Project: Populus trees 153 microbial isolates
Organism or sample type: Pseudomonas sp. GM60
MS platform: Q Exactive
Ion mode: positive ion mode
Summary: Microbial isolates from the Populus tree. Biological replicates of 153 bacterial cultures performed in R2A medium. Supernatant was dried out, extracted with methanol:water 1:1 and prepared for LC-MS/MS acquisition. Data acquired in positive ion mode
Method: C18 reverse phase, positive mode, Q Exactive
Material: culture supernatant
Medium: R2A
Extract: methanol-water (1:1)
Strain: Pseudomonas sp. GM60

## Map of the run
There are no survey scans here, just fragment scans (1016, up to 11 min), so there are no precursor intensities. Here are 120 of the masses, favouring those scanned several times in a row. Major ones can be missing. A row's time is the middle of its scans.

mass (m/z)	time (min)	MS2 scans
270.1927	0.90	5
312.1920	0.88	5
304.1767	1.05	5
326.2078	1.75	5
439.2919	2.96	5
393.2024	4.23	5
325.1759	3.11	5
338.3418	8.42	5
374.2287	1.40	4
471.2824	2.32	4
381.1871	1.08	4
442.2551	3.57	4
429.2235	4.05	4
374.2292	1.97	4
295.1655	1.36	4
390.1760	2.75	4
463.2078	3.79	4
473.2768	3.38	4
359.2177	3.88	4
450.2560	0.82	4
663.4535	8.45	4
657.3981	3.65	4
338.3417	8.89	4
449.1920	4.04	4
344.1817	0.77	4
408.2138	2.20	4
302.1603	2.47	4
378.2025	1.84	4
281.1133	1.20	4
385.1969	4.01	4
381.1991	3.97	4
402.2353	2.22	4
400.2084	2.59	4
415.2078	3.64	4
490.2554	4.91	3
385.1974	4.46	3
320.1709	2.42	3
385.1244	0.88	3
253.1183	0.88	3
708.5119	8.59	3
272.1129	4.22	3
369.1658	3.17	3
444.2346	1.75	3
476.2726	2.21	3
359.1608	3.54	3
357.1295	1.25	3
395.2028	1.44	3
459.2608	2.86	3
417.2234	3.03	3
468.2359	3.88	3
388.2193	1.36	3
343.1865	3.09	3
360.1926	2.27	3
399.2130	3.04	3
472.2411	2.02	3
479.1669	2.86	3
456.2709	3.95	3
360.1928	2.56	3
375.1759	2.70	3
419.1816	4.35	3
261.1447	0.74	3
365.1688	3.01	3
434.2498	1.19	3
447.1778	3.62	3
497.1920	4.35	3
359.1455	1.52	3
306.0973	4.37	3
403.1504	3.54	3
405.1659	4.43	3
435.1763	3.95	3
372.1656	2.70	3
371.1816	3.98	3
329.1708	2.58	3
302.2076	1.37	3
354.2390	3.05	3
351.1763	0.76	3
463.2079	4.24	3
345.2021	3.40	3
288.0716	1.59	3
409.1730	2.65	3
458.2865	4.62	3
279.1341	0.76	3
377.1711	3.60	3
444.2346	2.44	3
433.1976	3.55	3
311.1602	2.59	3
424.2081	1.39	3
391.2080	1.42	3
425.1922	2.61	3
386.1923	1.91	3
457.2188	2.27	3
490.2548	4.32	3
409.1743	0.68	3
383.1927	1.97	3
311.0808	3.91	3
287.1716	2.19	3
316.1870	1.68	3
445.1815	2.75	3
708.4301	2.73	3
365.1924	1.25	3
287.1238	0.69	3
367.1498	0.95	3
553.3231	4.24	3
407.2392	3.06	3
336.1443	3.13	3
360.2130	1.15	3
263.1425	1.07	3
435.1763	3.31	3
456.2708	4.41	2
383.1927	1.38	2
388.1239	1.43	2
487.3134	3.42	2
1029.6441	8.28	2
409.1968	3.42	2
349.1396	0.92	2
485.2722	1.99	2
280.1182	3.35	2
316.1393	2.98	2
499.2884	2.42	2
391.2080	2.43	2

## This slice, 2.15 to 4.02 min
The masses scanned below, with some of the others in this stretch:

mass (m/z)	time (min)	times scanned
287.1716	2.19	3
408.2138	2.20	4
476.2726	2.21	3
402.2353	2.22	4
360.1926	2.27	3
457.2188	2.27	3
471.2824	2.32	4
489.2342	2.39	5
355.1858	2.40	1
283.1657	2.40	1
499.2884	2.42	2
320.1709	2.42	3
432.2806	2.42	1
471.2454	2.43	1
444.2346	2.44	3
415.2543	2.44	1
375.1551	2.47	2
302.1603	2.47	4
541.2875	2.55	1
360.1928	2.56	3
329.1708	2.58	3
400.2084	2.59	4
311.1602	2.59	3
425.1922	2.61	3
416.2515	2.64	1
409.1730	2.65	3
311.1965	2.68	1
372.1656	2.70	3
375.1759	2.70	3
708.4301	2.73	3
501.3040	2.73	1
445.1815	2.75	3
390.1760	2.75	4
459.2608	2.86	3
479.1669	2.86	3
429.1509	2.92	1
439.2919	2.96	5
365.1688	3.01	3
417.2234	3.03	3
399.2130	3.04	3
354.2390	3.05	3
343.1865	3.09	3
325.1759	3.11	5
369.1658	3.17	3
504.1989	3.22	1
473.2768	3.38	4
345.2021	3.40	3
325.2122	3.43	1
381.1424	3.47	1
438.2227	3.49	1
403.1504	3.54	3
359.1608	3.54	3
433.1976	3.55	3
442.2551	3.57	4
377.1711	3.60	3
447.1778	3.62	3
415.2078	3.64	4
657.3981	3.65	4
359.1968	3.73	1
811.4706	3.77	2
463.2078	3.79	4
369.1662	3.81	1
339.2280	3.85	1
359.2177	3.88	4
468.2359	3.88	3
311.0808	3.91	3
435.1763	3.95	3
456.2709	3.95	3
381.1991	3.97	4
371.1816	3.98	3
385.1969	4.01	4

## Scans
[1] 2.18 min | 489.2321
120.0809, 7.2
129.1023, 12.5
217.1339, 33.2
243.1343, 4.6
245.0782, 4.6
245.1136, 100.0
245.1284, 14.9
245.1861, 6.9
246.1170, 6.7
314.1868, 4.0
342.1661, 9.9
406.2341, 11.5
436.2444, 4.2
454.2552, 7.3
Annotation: Not annotated.

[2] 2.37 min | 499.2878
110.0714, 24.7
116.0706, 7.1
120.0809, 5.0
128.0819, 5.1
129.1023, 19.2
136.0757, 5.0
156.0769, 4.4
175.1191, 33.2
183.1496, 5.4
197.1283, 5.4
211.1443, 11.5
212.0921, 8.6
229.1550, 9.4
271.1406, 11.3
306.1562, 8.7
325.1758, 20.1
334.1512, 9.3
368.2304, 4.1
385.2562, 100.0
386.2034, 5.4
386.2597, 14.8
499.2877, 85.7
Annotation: Best ion formula, uncertain: C22H39N6O7+.
Peak assignments:
499.2877 = C22H39N6O7+ (precursor)
386.2034 = C16H28N5O6+
385.2562 = C17H33N6O4+
368.2304 = C17H30N5O4+
325.1758 = C16H25N2O5+
271.1406 = C11H19N4O4+
229.1550 = C11H21N2O3+
212.0921 = C10H14NO4+
211.1443 = C11H19N2O2+
197.1283 = C10H17N2O2+
183.1496 = C10H19N2O+
175.1191 = C6H15N4O2+
156.0769 = C6H10N3O2+
136.0757 = C8H10NO+
128.0819 = C5H10N3O+
116.0706 = C5H10NO2+
110.0714 = C5H8N3+

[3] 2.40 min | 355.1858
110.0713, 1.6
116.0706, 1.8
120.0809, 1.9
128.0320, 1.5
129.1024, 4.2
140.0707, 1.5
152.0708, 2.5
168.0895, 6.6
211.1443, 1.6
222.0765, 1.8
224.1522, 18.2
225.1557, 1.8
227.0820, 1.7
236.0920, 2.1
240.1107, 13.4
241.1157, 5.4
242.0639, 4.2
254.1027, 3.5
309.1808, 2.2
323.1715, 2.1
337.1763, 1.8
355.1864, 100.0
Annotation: Likely formula C17H26N2O6 ([M+H]+, ion C17H27N2O6+). A better scan would help confirm this.
Peak assignments:
355.1864 = C17H27N2O6+ (precursor)
337.1763 = C17H25N2O5+ (loss of H2O)
309.1808 = C16H25N2O4+ (loss of CH2O2)
254.1027 = C12H16NO5+
240.1107 = C11H16N2O4+•
236.0920 = C12H14NO4+
224.1522 = C12H20N2O2+•
222.0765 = C11H12NO4+
211.1443 = C11H19N2O2+
168.0895 = C8H12N2O2+•
152.0708 = C8H10NO2+
140.0707 = C7H10NO2+
116.0706 = C5H10NO2+

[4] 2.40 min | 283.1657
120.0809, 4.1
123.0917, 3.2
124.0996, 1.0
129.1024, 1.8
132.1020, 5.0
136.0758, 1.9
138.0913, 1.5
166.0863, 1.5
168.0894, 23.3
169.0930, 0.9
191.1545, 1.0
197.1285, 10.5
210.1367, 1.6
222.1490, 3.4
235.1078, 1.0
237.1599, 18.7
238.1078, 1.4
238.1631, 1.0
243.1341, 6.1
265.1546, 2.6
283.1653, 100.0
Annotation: Likely formula C14H22N2O4 ([M+H]+, ion C14H23N2O4+). Likely class: Carboxylic acids and derivatives.
Peak assignments:
283.1653 = C14H23N2O4+ (precursor)
265.1546 = C14H21N2O3+ (loss of H2O)
243.1341 = C11H19N2O4+ (loss of C3H4)
238.1078 = C12H16NO4+ (loss of C2H7N)
237.1599 = C13H21N2O2+ (loss of CH2O2)
235.1078 = C12H15N2O3+
222.1490 = C13H20NO2+ (loss of CH3NO2)
197.1285 = C10H17N2O2+ (loss of C4H6O2)
191.1545 = C12H19N2+ (loss of C2H4O4)
168.0894 = C8H12N2O2+•
166.0863 = C9H12NO2+
138.0913 = C8H12NO+
136.0758 = C8H10NO+
132.1020 = C6H14NO2+
123.0917 = C7H11N2+

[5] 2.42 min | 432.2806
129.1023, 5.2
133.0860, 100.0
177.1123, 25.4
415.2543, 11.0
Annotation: [M+NH4]+ of C18H38O10, probably Nonaethylene glycol, OCCOCCOCCOCCOCCOCCOCCOCCOCCO. Likely class: Organooxygen compounds.
Peak assignments:
415.2543 = C18H39O10+ (loss of NH3)
177.1123 = C8H17O4+
133.0860 = C6H13O3+
Structure candidates for C18H38O10 [M+NH4]+, most likely first:
Nonaethylene glycol, OCCOCCOCCOCCOCCOCCOCCOCCOCCO 90%
other 10%

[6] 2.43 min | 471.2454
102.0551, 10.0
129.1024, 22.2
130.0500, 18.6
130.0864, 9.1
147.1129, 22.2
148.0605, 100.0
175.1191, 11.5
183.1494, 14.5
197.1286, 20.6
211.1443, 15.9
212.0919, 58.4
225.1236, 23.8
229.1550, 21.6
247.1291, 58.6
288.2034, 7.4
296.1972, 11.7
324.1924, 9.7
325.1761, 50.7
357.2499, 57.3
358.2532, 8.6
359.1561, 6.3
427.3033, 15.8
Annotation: Likely formula C21H34N4O8 ([M+H]+, ion C21H35N4O8+).
Peak assignments:
359.1561 = C14H23N4O7+
357.2499 = C17H33N4O4+
325.1761 = C16H25N2O5+
324.1924 = C16H26N3O4+
296.1972 = C15H26N3O3+
247.1291 = C10H19N2O5+
229.1550 = C11H21N2O3+
225.1236 = C11H17N2O3+
212.0919 = C10H14NO4+
211.1443 = C11H19N2O2+
197.1286 = C10H17N2O2+
183.1494 = C10H19N2O+
175.1191 = C6H15N4O2+
148.0605 = C5H10NO4+
147.1129 = C6H15N2O2+
130.0864 = C6H12NO2+
130.0500 = C5H8NO3+
102.0551 = C4H8NO2+

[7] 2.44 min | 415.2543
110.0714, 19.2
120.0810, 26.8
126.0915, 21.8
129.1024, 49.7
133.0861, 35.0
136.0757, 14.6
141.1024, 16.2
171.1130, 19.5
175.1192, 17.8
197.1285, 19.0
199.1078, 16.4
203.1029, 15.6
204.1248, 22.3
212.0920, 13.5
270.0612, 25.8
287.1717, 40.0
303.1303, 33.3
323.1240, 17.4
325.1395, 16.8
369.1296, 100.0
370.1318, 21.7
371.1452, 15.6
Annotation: Elutes with scan 5, and the two masses fit one molecule, C18H38O10, as [M+NH4]+ there and [M+H]+ here. Going by this scan only: Likely formula C19H34N4O6 ([M+H]+, ion C19H35N4O6+). A better scan would help confirm this.
Peak assignments:
303.1303 = C11H19N4O6+
287.1717 = C12H23N4O4+
212.0920 = C10H14NO4+
203.1029 = C8H15N2O4+
199.1078 = C9H15N2O3+
197.1285 = C10H17N2O2+
175.1192 = C6H15N4O2+
171.1130 = C8H15N2O2+
141.1024 = C7H13N2O+
136.0757 = C8H10NO+
133.0861 = C6H13O3+
126.0915 = C7H12NO+
110.0714 = C5H8N3+

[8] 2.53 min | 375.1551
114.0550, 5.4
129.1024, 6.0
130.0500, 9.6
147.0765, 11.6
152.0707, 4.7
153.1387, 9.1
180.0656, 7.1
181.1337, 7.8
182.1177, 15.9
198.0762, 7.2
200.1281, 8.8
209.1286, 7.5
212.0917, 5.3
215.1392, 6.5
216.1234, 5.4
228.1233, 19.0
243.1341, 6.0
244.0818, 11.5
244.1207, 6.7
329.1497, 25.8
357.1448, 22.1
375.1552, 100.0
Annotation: Likely formula C19H22N2O6 ([M+H]+, ion C19H23N2O6+).
Peak assignments:
375.1552 = C19H23N2O6+ (precursor)
357.1448 = C19H21N2O5+ (loss of H2O)
329.1497 = C18H21N2O4+ (loss of CH2O2)
244.1207 = C14H16N2O2+•
244.0818 = C10H14NO6+
243.1341 = C11H19N2O4+
228.1233 = C11H18NO4+
216.1234 = C10H18NO4+
212.0917 = C10H14NO4+
209.1286 = C11H17N2O2+
200.1281 = C10H18NO3+
198.0762 = C9H12NO4+
182.1177 = C10H16NO2+
181.1337 = C10H17N2O+
180.0656 = C9H10NO3+
153.1387 = C9H17N2+
152.0707 = C8H10NO2+
147.0765 = C5H11N2O3+
130.0500 = C5H8NO3+
114.0550 = C5H8NO2+

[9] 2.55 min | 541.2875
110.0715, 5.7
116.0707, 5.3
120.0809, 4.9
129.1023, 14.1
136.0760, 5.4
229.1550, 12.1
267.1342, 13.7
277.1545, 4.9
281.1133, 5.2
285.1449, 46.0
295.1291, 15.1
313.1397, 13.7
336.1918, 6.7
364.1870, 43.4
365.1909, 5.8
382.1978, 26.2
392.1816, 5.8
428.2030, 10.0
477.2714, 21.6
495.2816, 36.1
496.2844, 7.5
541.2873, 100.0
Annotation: Likely formula C25H40N4O9 ([M+H]+, ion C25H41N4O9+).
Peak assignments:
541.2873 = C25H41N4O9+ (precursor)
495.2816 = C24H39N4O7+ (loss of CH2O2)
477.2714 = C24H37N4O6+ (loss of CH2O2 + H2O)
428.2030 = C19H30N3O8+
392.1816 = C19H26N3O6+
382.1978 = C18H28N3O6+
364.1870 = C18H26N3O5+
336.1918 = C17H26N3O4+
313.1397 = C14H21N2O6+
295.1291 = C14H19N2O5+
285.1449 = C13H21N2O5+
281.1133 = C13H17N2O5+
277.1545 = C15H21N2O3+
267.1342 = C13H19N2O4+
229.1550 = C11H21N2O3+
136.0760 = C8H10NO+
116.0707 = C5H10NO2+
110.0715 = C5H8N3+

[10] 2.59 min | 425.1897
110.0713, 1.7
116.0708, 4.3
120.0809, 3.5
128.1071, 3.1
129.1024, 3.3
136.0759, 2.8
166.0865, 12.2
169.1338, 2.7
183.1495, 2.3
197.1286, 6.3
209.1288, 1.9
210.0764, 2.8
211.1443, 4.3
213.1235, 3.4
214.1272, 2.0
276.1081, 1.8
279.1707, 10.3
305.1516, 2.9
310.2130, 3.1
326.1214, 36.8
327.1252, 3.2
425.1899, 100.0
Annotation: Likely formula C18H30N2O8 ([M+Na]+, ion C18H30N2NaO8+). Likely class: Carboxylic acids and derivatives. This ion alone may not settle the call.
Peak assignments:
425.1899 = C18H30N2NaO8+ (precursor)
326.1214 = C13H21NNaO7+ (loss of C5H9NO)
279.1707 = C15H23N2O3+
276.1081 = C11H18NO7+
213.1235 = C10H17N2O3+
211.1443 = C11H19N2O2+
210.0764 = C10H12NO4+
209.1288 = C11H17N2O2+
197.1286 = C10H17N2O2+
183.1495 = C10H19N2O+
169.1338 = C9H17N2O+
166.0865 = C9H12NO2+
136.0759 = C8H10NO+
128.1071 = C7H14NO+
116.0708 = C5H10NO2+

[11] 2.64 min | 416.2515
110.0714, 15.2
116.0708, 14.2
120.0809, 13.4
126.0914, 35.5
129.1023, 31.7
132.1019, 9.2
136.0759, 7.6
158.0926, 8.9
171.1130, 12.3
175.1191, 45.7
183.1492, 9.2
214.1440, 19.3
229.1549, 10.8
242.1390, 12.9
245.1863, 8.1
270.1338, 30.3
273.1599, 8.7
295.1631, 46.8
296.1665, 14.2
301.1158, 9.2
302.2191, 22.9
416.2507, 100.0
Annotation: Small ions: 171.1130 C8H15N2O2+, 158.0926 C6H12N3O2+, 136.0759 C8H10NO+, 132.1019 C6H14NO2+, 126.0914 C7H12NO+, 116.0708 C5H10NO2+, 110.0714 C5H8N3+. Possible markers: 136.0759 (tyrosine immonium), 110.0714 (histidine immonium).

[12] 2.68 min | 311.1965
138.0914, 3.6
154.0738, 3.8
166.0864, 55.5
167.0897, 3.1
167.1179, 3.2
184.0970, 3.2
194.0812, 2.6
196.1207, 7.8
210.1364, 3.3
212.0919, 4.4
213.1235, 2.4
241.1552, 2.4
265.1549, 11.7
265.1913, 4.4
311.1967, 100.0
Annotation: Likely formula C16H26N2O4 ([M+H]+, ion C16H27N2O4+).
Peak assignments:
311.1967 = C16H27N2O4+ (precursor)
265.1913 = C15H25N2O2+ (loss of CH2O2)
265.1549 = C14H21N2O3+ (loss of C2H6O)
241.1552 = C12H21N2O3+ (loss of C4H6O)
213.1235 = C10H17N2O3+ (loss of C6H10O)
212.0919 = C10H14NO4+ (loss of C6H13N)
196.1207 = C10H16N2O2+•
194.0812 = C10H12NO3+
184.0970 = C9H14NO3+
167.1179 = C9H15N2O+
166.0864 = C9H12NO2+
138.0914 = C8H12NO+

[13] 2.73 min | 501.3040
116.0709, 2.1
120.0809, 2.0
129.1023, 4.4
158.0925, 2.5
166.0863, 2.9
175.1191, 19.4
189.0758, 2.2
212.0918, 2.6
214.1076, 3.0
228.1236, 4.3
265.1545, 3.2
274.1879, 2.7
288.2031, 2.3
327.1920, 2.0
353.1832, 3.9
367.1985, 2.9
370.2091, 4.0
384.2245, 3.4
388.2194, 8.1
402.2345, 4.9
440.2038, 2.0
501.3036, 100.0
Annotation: Likely formula C22H40N6O7 ([M+H]+, ion C22H41N6O7+).
Peak assignments:
501.3036 = C22H41N6O7+ (precursor)
402.2345 = C17H32N5O6+ (loss of C5H9NO)
388.2194 = C16H30N5O6+
384.2245 = C17H30N5O5+
370.2091 = C16H28N5O5+
367.1985 = C17H27N4O5+
353.1832 = C16H25N4O5+
327.1920 = C16H27N2O5+
288.2031 = C12H26N5O3+
274.1879 = C11H24N5O3+
265.1545 = C14H21N2O3+
228.1236 = C11H18NO4+
214.1076 = C10H16NO4+
212.0918 = C10H14NO4+
189.0758 = C8H13O5+
175.1191 = C6H15N4O2+
166.0863 = C9H12NO2+
158.0925 = C6H12N3O2+
116.0709 = C5H10NO2+

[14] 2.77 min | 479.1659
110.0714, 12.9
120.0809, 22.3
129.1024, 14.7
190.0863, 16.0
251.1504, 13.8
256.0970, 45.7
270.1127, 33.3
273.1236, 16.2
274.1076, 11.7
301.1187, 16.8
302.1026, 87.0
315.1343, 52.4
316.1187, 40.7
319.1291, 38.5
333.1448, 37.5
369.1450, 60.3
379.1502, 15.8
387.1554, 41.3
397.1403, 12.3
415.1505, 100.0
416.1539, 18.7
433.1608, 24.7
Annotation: Likely formula C22H26N2O10 ([M+H]+, ion C22H27N2O10+).
Peak assignments:
433.1608 = C21H25N2O8+ (loss of CH2O2)
415.1505 = C21H23N2O7+ (loss of CH2O2 + H2O)
397.1403 = C21H21N2O6+
387.1554 = C20H23N2O6+ (loss of C2H4O4)
379.1502 = C18H23N2O7+
369.1450 = C20H21N2O5+
333.1448 = C17H21N2O5+
319.1291 = C16H19N2O5+
316.1187 = C17H18NO5+
315.1343 = C17H19N2O4+
302.1026 = C16H16NO5+
301.1187 = C16H17N2O4+
274.1076 = C15H16NO4+
273.1236 = C15H17N2O3+
270.1127 = C16H16NO3+
256.0970 = C15H14NO3+
190.0863 = C11H12NO2+

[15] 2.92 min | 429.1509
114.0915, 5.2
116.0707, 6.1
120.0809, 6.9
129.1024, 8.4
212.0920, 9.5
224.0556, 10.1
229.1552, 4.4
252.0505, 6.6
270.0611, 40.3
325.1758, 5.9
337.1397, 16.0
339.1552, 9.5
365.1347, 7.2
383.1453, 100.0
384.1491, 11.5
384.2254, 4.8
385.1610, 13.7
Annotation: Best formula C18H24N2O10 as [M+H]+; not identified further.
Peak assignments:
385.1610 = C17H25N2O8+ (loss of CO2)
383.1453 = C17H23N2O8+ (loss of CH2O2)
365.1347 = C17H21N2O7+ (loss of CH2O2 + H2O)
339.1552 = C16H23N2O6+ (loss of C2H2O4)
337.1397 = C16H21N2O6+ (loss of C2H4O4)
270.0611 = C11H12NO7+
252.0505 = C11H10NO6+
229.1552 = C11H21N2O3+
224.0556 = C10H10NO5+
212.0920 = C10H14NO4+
116.0707 = C5H10NO2+
114.0915 = C6H12NO+

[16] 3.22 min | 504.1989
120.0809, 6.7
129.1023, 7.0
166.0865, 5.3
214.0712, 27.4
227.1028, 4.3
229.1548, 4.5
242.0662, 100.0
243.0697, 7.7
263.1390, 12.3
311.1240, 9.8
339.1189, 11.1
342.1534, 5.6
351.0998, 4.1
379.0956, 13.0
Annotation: Likely formula C24H29N3O9 ([M+H]+, ion C24H30N3O9+).
Peak assignments:
339.1189 = C15H19N2O7+
311.1240 = C14H19N2O6+
263.1390 = C14H19N2O3+
242.0662 = C10H12NO6+
229.1548 = C11H21N2O3+
227.1028 = C10H15N2O4+
214.0712 = C9H12NO5+
166.0865 = C9H12NO2+

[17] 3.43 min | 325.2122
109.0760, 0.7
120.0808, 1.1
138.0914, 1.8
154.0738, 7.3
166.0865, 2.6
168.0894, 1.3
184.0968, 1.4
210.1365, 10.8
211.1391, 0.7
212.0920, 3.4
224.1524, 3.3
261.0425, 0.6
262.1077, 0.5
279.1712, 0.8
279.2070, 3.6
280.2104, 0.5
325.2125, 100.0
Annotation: Composition C17H29N2O4+; not identified further. Likely class: Carboxylic acids and derivatives.
Peak assignments:
325.2125 = C17H29N2O4+ (precursor)
279.2070 = C16H27N2O2+ (loss of CH2O2)
279.1712 = C15H23N2O3+ (loss of C2H6O)
224.1524 = C12H20N2O2+•
212.0920 = C10H14NO4+
210.1365 = C11H18N2O2+•
184.0968 = C9H14NO3+
168.0894 = C8H12N2O2+•
166.0865 = C9H12NO2+
154.0738 = C7H10N2O2+•
138.0914 = C8H12NO+
109.0760 = C6H9N2+

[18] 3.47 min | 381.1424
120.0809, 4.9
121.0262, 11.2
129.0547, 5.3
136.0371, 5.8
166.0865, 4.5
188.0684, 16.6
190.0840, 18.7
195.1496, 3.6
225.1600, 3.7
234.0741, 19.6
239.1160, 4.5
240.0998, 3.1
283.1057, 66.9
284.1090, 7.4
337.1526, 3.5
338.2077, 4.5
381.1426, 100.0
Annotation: Likely formula C19H22N2O5 ([M+Na]+, ion C19H22N2NaO5+). Likely class: Carboxylic acids and derivatives.
Peak assignments:
381.1426 = C19H22N2NaO5+ (precursor)
337.1526 = C18H22N2NaO3+ (loss of CO2)
283.1057 = C14H16N2NaO3+ (loss of C5H6O2)
240.0998 = C13H15NNaO2+
239.1160 = C13H16N2NaO+
234.0741 = C10H13NNaO4+
195.1496 = C11H19N2O+
190.0840 = C9H13NNaO2+
188.0684 = C9H11NNaO2+
166.0865 = C9H12NO2+
136.0371 = C5H7NNaO2+
129.0547 = C6H9O3+
121.0262 = C5H6NaO2+

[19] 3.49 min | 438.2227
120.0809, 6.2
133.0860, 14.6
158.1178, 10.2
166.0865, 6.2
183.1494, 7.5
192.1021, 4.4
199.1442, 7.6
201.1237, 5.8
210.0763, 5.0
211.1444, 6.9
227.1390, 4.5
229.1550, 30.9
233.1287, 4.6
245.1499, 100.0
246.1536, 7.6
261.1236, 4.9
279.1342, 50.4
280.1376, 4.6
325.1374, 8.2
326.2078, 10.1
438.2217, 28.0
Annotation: Likely formula C21H31N3O7 ([M+H]+, ion C21H32N3O7+).
Peak assignments:
438.2217 = C21H32N3O7+ (precursor)
326.2078 = C16H28N3O4+
279.1342 = C14H19N2O4+
261.1236 = C14H17N2O3+
245.1499 = C11H21N2O4+
233.1287 = C13H17N2O2+
229.1550 = C11H21N2O3+
227.1390 = C11H19N2O3+
211.1444 = C11H19N2O2+
210.0763 = C10H12NO4+
201.1237 = C9H17N2O3+
199.1442 = C10H19N2O2+
192.1021 = C11H14NO2+
183.1494 = C10H19N2O+
166.0865 = C9H12NO2+
158.1178 = C8H16NO2+
133.0860 = C6H13O3+

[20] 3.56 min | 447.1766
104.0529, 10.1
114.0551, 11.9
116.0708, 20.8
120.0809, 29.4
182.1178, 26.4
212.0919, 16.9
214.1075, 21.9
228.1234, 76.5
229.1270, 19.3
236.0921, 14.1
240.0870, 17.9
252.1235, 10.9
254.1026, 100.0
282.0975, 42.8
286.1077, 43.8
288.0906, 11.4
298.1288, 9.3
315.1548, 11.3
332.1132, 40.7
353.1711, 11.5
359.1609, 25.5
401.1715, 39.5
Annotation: Likely formula C22H26N2O8 ([M+H]+, ion C22H27N2O8+).
Peak assignments:
401.1715 = C21H25N2O6+ (loss of CH2O2)
359.1609 = C19H23N2O5+ (loss of C3H4O3)
332.1132 = C17H18NO6+
315.1548 = C14H23N2O6+
298.1288 = C14H20NO6+
286.1077 = C16H16NO4+
282.0975 = C13H16NO6+
254.1026 = C12H16NO5+
252.1235 = C13H18NO4+
240.0870 = C11H14NO5+
236.0921 = C12H14NO4+
228.1234 = C11H18NO4+
214.1075 = C10H16NO4+
212.0919 = C10H14NO4+
182.1178 = C10H16NO2+
116.0708 = C5H10NO2+
114.0551 = C5H8NO2+

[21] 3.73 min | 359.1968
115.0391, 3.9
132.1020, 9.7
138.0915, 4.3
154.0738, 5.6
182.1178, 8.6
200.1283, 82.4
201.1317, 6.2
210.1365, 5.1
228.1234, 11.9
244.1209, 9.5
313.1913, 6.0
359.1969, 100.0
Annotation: Likely formula C20H26N2O4 ([M+H]+, ion C20H27N2O4+).
Peak assignments:
359.1969 = C20H27N2O4+ (precursor)
313.1913 = C19H25N2O2+ (loss of CH2O2)
244.1209 = C14H16N2O2+•
228.1234 = C11H18NO4+
200.1283 = C10H18NO3+
182.1178 = C10H16NO2+
138.0915 = C8H12NO+
132.1020 = C6H14NO2+
115.0391 = C5H7O3+

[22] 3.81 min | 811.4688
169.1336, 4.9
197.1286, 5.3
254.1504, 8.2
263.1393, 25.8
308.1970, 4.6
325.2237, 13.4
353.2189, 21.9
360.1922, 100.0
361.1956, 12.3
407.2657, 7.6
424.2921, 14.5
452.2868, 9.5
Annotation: Best ion formula, uncertain: C41H63N8O9+.
Peak assignments:
308.1970 = C16H26N3O3+
263.1393 = C14H19N2O3+
254.1504 = C12H20N3O3+
197.1286 = C10H17N2O2+
169.1336 = C9H17N2O+

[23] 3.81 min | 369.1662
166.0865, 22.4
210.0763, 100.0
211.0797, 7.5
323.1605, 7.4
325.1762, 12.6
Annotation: Likely formula C17H24N2O7 ([M+H]+, ion C17H25N2O7+). Likely class: Carboxylic acids and derivatives.
Peak assignments:
325.1762 = C16H25N2O5+ (loss of CO2)
323.1605 = C16H23N2O5+ (loss of CH2O2)
210.0763 = C10H12NO4+
166.0865 = C9H12NO2+

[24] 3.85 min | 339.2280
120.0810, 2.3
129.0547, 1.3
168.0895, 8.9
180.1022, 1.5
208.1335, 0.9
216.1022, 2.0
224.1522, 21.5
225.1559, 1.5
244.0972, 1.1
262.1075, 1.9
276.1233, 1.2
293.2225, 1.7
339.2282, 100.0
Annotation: Best ion formula, uncertain: C18H31N2O4+.
Peak assignments:
339.2282 = C18H31N2O4+ (precursor)
293.2225 = C17H29N2O2+ (loss of CH2O2)
224.1522 = C12H20N2O2+•
208.1335 = C12H18NO2+
180.1022 = C10H14NO2+
168.0895 = C8H12N2O2+•
129.0547 = C6H9O3+

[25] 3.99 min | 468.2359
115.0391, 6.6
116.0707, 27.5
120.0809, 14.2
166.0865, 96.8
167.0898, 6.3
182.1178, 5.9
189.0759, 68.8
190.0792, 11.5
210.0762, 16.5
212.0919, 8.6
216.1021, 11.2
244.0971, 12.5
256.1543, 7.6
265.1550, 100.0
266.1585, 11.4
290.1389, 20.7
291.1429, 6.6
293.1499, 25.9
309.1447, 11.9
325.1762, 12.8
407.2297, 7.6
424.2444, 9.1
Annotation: Best ion formula, uncertain: C22H34N3O8+. A better scan would help confirm this.
Peak assignments:
424.2444 = C21H34N3O6+ (loss of CO2)
325.1762 = C16H25N2O5+
309.1447 = C15H21N2O5+
293.1499 = C15H21N2O4+
290.1389 = C16H20NO4+
265.1550 = C14H21N2O3+
256.1543 = C13H22NO4+
244.0971 = C14H14NO3+
216.1021 = C13H14NO2+
212.0919 = C10H14NO4+
210.0762 = C10H12NO4+
189.0759 = C8H13O5+
182.1178 = C10H16NO2+
166.0865 = C9H12NO2+
116.0707 = C5H10NO2+
115.0391 = C5H7O3+

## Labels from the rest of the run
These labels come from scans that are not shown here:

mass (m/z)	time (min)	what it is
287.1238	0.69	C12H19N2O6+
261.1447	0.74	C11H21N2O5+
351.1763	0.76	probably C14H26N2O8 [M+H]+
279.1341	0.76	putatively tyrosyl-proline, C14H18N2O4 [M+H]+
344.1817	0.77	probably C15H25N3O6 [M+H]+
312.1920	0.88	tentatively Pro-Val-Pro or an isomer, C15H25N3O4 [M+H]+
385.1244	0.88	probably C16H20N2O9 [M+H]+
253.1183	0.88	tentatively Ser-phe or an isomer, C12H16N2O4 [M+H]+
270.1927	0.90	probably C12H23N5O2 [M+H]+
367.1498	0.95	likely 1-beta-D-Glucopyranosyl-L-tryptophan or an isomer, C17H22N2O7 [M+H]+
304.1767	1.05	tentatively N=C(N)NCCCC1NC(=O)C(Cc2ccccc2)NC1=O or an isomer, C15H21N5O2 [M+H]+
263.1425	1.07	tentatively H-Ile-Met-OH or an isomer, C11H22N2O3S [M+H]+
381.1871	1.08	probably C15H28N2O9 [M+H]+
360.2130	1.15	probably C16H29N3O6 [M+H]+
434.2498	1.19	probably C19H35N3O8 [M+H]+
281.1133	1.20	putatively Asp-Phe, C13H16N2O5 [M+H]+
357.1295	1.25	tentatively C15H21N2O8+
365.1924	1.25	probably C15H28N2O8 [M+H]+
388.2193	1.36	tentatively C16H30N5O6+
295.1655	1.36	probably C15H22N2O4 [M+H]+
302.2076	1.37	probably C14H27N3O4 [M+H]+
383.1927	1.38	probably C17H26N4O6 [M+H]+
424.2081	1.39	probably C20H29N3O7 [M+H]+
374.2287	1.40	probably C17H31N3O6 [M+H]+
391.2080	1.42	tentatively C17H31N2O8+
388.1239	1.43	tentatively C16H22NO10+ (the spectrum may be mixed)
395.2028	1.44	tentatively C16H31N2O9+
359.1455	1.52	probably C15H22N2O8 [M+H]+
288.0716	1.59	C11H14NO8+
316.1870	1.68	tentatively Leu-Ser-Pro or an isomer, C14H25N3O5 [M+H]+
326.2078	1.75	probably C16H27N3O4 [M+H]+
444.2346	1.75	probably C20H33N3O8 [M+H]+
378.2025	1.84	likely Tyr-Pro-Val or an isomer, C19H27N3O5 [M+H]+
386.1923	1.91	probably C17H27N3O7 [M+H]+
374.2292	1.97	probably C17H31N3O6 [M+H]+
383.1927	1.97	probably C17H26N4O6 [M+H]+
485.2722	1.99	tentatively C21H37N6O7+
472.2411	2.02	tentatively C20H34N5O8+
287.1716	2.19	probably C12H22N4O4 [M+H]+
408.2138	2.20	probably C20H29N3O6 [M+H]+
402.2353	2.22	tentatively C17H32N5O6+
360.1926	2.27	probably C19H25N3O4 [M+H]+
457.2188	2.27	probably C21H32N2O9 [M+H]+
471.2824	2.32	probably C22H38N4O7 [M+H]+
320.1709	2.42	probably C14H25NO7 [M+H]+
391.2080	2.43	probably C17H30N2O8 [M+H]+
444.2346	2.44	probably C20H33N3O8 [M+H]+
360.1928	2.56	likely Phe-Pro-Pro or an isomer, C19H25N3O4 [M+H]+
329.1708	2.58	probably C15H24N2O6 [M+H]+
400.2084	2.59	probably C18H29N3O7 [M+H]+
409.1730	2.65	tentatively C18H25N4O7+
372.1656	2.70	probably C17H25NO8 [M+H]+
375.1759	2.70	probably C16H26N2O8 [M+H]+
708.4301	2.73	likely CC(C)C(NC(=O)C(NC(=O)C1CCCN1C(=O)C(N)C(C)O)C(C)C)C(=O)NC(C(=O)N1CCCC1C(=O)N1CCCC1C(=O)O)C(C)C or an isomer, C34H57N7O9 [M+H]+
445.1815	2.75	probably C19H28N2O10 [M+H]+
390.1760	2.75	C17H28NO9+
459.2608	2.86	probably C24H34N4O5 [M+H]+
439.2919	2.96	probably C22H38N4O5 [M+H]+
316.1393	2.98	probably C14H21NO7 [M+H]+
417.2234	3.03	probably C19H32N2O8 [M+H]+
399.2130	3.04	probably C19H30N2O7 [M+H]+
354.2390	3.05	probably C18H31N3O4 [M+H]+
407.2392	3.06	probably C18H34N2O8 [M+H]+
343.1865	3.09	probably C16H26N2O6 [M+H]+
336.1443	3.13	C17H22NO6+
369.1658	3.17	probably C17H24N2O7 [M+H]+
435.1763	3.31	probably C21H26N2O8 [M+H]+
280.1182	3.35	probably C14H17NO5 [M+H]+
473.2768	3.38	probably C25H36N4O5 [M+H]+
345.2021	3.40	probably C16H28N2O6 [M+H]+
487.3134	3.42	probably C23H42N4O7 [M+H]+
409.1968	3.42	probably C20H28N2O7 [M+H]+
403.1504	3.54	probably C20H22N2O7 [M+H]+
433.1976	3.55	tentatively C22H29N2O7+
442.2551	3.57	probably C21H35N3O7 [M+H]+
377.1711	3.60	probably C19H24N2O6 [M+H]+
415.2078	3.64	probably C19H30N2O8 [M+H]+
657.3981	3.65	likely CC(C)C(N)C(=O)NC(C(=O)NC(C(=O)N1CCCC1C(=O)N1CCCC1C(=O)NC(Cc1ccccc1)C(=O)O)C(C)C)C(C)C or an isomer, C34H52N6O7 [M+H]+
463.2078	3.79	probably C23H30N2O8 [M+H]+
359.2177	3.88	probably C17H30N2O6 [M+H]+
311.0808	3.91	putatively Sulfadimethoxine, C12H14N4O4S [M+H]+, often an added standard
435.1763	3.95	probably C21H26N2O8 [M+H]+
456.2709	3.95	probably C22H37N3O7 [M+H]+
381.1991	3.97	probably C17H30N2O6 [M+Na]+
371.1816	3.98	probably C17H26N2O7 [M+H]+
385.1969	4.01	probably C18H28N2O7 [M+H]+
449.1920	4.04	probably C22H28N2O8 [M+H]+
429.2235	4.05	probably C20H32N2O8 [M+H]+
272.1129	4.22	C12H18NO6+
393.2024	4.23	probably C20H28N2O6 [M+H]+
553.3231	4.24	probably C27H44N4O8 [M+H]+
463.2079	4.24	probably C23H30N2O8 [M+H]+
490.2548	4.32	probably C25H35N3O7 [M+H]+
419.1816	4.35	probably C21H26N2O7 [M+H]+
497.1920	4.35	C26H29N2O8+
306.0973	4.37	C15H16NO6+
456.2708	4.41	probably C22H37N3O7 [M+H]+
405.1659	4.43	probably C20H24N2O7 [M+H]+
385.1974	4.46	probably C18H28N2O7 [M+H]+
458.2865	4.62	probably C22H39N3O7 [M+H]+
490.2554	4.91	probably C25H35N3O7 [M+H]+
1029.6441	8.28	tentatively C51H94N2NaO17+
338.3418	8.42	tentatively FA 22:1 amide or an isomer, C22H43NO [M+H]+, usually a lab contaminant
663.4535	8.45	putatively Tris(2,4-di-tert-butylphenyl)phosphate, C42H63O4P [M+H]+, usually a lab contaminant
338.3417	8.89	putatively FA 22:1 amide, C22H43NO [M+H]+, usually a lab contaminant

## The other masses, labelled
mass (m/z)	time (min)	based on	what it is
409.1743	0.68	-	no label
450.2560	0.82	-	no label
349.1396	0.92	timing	probably [M+H-H2O]+ of the molecule that gives 367.1498 (likely 1-beta-D-Glucopyranosyl-L-tryptophan or an isomer)
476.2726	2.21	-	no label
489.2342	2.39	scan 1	no label
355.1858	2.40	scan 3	probably C17H26N2O6 [M+H]+
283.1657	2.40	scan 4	probably C14H22N2O4 [M+H]+
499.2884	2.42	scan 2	tentatively C22H39N6O7+
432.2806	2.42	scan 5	likely Nonaethylene glycol, C18H38O10 [M+NH4]+, usually a lab contaminant
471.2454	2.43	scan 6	probably C21H34N4O8 [M+H]+
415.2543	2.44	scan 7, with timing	probably C19H34N4O6 [M+H]+, though it may just be [M+H]+ of the molecule that gives 432.2806 (likely Nonaethylene glycol), usually a lab contaminant
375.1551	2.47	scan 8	probably C19H22N2O6 [M+H]+
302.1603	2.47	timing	probably [M+H-H2O]+ of the molecule that gives 320.1709 (C14H25NO7)
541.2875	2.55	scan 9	probably C25H40N4O9 [M+H]+
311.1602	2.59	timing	probably [M+H-H2O]+ of the molecule that gives 329.1708 (C15H24N2O6)
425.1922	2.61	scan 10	probably C18H30N2O8 [M+Na]+
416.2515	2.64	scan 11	no label
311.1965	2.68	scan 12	probably C16H26N2O4 [M+H]+
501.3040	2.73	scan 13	probably C22H40N6O7 [M+H]+
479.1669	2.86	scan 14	probably C22H26N2O10 [M+H]+
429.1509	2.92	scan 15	probably C18H24N2O10 [M+H]+
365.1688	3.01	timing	probably [M+Na]+ of the molecule that gives 343.1865 (C16H26N2O6)
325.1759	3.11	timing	probably [M+H-H2O]+ of the molecule that gives 343.1865 (C16H26N2O6)
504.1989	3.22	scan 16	probably C24H29N3O9 [M+H]+
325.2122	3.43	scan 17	C17H29N2O4+
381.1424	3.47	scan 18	probably C19H22N2O5 [M+Na]+
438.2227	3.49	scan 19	probably C21H31N3O7 [M+H]+
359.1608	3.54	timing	probably [M+H]+ of the molecule that gives 381.1424 (C19H22N2O5)
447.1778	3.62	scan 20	probably C22H26N2O8 [M+H]+
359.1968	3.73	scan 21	probably C20H26N2O4 [M+H]+
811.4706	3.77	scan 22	tentatively C41H63N8O9+
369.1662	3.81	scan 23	probably C17H24N2O7 [M+H]+
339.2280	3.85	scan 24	tentatively C18H31N2O4+
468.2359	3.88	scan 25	tentatively C22H34N3O8+
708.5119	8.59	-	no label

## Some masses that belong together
- At 0.95 min, 2 masses probably come from one molecule, likely 1-beta-D-Glucopyranosyl-L-tryptophan or an isomer (C17H22N2O7): 367.1498 [M+H]+ and 349.1396 [M+H-H2O]+.
- At 2.42 min, 2 masses probably come from one molecule, C14H25NO7: 320.1709 [M+H]+ and 302.1603 [M+H-H2O]+.
- At 2.58 min, 2 masses probably come from one molecule, C15H24N2O6: 329.1708 [M+H]+ and 311.1602 [M+H-H2O]+.
- At 3.09 min, 3 masses probably come from one molecule, C16H26N2O6: 343.1865 [M+H]+, 365.1688 [M+Na]+ and 325.1759 [M+H-H2O]+.
- At 3.47 min, 2 masses probably come from one molecule, C19H22N2O5: 381.1424 [M+Na]+ and 359.1608 [M+H]+.